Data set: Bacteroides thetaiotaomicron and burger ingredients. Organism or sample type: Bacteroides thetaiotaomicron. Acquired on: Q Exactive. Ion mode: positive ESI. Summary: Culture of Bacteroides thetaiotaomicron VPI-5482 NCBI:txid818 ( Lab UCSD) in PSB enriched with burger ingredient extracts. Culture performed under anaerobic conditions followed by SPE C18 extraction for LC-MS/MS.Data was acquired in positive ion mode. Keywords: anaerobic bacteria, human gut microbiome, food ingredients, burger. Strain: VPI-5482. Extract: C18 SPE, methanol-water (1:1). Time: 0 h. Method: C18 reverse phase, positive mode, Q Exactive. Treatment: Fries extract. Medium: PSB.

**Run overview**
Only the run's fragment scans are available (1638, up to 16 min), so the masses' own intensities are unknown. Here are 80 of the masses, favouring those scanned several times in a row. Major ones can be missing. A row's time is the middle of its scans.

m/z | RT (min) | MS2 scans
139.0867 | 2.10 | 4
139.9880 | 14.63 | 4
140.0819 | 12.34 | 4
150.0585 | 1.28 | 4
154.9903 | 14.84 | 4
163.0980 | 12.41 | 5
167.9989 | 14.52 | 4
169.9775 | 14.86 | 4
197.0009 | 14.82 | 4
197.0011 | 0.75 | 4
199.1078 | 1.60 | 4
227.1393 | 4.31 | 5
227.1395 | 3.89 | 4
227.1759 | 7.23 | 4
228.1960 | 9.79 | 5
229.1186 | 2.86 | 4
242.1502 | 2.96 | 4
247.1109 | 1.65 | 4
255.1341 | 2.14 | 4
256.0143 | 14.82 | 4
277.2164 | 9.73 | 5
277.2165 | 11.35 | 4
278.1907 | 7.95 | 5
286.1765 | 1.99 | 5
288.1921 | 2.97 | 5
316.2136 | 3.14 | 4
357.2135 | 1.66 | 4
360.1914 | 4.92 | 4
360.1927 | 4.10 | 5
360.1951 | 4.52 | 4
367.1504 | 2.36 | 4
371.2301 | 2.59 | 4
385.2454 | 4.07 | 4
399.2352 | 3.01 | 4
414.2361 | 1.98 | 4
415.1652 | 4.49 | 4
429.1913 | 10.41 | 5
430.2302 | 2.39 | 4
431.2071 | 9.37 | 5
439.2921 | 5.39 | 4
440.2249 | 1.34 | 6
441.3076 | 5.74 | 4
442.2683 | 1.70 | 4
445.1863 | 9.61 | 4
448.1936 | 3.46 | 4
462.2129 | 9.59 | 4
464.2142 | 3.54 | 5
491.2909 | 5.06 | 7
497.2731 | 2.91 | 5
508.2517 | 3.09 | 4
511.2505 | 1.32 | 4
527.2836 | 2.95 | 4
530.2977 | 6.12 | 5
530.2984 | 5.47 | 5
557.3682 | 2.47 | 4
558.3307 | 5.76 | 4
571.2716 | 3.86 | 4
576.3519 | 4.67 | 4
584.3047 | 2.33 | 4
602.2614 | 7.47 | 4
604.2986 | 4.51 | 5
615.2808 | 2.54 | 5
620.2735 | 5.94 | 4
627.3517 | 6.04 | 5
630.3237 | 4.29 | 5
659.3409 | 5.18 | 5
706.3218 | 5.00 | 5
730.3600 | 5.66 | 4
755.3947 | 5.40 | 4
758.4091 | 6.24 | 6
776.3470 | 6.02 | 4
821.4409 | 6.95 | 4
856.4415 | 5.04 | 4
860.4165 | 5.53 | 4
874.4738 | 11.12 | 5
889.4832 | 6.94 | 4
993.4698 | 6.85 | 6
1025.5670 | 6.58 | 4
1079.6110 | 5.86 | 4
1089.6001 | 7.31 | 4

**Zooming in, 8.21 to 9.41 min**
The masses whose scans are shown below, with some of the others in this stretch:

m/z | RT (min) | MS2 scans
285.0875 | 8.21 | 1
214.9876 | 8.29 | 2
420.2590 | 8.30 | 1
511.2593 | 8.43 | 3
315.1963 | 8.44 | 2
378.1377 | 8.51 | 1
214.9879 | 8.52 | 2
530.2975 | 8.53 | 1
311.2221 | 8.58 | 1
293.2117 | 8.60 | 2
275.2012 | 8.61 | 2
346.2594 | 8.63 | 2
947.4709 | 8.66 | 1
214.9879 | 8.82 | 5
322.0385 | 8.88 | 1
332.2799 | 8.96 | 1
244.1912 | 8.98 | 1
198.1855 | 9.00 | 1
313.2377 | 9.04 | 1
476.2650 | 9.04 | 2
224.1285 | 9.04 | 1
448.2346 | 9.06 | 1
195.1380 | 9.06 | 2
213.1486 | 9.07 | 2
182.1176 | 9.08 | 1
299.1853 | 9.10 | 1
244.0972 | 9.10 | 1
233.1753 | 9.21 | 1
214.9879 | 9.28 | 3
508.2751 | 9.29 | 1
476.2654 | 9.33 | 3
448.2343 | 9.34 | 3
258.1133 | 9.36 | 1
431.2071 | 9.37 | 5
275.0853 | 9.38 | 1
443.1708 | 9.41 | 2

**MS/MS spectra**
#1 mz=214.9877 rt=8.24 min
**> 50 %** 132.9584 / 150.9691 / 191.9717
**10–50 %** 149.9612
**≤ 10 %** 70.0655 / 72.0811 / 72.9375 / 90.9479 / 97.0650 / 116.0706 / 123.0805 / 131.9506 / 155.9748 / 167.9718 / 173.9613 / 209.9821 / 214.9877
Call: Reads as inorganic or metal-containing ion. (p = 0.80)

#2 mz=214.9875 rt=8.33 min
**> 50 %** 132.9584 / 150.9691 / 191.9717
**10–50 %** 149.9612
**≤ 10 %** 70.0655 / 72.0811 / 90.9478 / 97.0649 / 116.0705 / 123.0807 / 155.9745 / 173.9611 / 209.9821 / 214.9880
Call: Reads as inorganic or metal-containing ion. (p = 0.80)

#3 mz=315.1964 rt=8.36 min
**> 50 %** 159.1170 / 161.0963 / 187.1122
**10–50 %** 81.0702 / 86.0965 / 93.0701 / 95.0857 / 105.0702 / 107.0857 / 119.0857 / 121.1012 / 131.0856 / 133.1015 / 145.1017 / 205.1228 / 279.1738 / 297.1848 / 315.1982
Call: Precursor loses H2O to 297.1848. Low-mass fragments fit 159.1170 C12H15+, 145.1017 C11H13+, 133.1015 C10H13+, 131.0856 C10H11+, 121.1012 C9H13+, 119.0857 C9H11+, 107.0857 C8H11+, 105.0702 C8H9+, 95.0857 C7H11+, 93.0701 C7H9+, 86.0965 C5H12N+, 81.0702 C6H9+. No formula scored well. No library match.

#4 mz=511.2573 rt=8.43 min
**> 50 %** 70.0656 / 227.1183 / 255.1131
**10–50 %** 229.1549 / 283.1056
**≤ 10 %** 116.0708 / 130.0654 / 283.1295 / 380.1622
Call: Likely formula C27H34N4O6 ([M+H]+, ion C27H35N4O6+). This scan alone may not settle the call. (p = 0.79).
Fragment ions:
70.0656 = C4H8N+
116.0708 = C5H10NO2+
130.0654 = C9H8N+
227.1183 = C14H15N2O+
229.1549 = C11H21N2O3+
255.1131 = C15H15N2O2+
283.1056 = C13H17NO6+•
283.1295 = C13H19N2O5+

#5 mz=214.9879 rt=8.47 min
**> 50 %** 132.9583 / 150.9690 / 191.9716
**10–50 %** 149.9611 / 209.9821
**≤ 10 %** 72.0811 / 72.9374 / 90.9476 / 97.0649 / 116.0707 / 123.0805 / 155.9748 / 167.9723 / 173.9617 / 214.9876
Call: Reads as inorganic or metal-containing ion. (p = 0.80)

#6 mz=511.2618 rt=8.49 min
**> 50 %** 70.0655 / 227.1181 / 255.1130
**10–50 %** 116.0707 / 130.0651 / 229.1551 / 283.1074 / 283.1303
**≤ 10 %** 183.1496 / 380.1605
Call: Low-mass fragments fit 130.0651 C9H8N+, 116.0707 C5H10NO2+, 70.0655 C4H8N+. No formula scored well. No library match.

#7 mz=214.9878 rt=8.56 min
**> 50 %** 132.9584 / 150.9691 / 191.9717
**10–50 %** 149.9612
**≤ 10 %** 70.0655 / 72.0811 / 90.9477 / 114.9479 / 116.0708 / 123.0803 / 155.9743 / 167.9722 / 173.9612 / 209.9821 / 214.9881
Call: Reads as inorganic or metal-containing ion. (p = 0.80)

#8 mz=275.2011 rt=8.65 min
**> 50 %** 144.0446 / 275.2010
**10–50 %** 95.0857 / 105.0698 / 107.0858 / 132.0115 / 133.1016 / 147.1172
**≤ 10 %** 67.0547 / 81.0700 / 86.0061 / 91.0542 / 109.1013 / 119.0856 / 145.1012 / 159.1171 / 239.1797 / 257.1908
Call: Ion formula C18H27O2+; adduct and structure open. May be an in-source fragment.

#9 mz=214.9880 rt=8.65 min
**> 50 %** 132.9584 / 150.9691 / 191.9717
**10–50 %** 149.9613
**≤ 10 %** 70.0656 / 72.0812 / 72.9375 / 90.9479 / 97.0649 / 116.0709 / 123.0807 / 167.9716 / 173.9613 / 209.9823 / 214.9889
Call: Reads as inorganic or metal-containing ion. (p = 0.80)

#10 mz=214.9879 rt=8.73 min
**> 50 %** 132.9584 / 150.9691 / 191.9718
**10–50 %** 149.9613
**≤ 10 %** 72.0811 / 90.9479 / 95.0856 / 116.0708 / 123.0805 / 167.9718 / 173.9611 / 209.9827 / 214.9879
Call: Reads as inorganic or metal-containing ion. (p = 0.80)

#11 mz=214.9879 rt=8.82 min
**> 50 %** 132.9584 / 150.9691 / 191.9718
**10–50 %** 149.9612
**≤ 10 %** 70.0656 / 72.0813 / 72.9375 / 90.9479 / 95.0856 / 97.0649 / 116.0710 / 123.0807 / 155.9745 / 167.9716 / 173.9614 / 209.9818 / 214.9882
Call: Reads as inorganic or metal-containing ion. (p = 0.80)

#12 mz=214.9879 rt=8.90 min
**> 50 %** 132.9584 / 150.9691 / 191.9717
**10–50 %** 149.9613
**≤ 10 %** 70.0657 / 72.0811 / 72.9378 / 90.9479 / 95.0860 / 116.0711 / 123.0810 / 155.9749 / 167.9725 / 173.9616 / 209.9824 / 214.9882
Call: Reads as inorganic or metal-containing ion. (p = 0.80)

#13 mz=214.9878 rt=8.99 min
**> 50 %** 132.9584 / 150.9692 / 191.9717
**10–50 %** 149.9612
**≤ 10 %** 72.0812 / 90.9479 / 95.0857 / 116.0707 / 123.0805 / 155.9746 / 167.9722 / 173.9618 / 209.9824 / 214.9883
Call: Reads as inorganic or metal-containing ion. (p = 0.80)

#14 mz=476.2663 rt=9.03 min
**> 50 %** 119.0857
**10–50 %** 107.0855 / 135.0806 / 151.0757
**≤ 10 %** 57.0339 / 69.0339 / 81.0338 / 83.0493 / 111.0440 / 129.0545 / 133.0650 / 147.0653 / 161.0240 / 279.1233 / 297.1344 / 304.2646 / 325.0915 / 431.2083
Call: Best ion formula, uncertain: C26H38NO7+. (p = 0.61).
Fragment ions:
69.0339 = C4H5O+
107.0855 = C8H11+
119.0857 = C9H11+
129.0545 = C6H9O3+
133.0650 = C9H9O+
135.0806 = C9H11O+
147.0653 = C6H11O4+
151.0757 = C9H11O2+
304.2646 = C20H34NO+
431.2083 = C24H31O7+ loss of C2H7N

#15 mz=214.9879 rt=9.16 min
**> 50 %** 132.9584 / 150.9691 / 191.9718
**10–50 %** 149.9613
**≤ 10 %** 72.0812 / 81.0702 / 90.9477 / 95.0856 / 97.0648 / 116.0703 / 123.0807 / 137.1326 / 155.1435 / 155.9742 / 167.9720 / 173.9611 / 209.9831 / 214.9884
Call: Reads as inorganic or metal-containing ion. (p = 0.80)

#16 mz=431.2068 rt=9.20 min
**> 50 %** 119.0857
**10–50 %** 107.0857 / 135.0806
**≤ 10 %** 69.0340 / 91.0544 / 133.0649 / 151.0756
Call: Best ion formula, uncertain: C24H31O7+. (p = 0.63).
Fragment ions:
107.0857 = C8H11+
119.0857 = C9H11+
133.0649 = C9H9O+
135.0806 = C9H11O+
151.0756 = C9H11O2+

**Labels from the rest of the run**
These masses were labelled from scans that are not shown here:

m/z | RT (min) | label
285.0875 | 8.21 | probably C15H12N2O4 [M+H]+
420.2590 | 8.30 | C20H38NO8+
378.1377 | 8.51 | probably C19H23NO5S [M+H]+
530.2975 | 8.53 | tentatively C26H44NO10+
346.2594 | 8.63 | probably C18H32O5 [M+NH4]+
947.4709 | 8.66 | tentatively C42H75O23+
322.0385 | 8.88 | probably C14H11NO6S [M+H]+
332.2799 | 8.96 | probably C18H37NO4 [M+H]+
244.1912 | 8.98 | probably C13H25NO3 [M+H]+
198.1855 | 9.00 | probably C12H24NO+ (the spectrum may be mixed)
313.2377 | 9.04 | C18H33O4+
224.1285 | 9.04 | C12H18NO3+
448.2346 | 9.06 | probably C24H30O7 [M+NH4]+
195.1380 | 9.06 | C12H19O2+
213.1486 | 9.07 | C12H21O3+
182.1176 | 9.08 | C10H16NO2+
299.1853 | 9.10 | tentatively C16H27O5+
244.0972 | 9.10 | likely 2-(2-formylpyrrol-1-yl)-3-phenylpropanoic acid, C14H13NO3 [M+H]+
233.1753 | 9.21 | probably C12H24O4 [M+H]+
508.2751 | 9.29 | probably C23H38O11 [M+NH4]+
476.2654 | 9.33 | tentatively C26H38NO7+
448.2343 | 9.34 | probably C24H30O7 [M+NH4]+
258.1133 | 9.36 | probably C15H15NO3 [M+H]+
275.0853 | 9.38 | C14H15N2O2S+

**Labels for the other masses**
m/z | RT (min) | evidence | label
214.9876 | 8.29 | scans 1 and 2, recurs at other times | probably an inorganic or metal-containing ion (perhaps background, or a peak's tail)
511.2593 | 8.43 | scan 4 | probably C27H34N4O6 [M+H]+
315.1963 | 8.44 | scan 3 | not assigned
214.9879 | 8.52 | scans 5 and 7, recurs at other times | probably an inorganic or metal-containing ion (perhaps background, or a peak's tail)
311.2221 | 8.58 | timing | probably [M+H-H2O]+ of the molecule that gives 346.2594 (C18H32O5)
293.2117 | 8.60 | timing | probably [M+H-2H2O]+ of the molecule that gives 346.2594 (C18H32O5)
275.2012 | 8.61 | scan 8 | probably C18H27O2+
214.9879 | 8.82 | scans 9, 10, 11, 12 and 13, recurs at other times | probably an inorganic or metal-containing ion (perhaps background, or a peak's tail)
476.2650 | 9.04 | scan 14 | tentatively C26H38NO7+
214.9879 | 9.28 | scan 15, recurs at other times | probably an inorganic or metal-containing ion (perhaps background, or a peak's tail)
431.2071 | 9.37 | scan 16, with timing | probably [M+H]+ of the molecule that gives 448.2343 (C24H30O7)
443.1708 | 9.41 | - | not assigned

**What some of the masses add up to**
- At 8.63 min, 3 masses probably come from one molecule, C18H32O5: 346.2594 [M+NH4]+, 311.2221 [M+H-H2O]+ and 293.2117 [M+H-2H2O]+.
- At 9.34 min, 2 masses probably come from one molecule, C24H30O7: 448.2343 [M+NH4]+ and 431.2071 [M+H]+.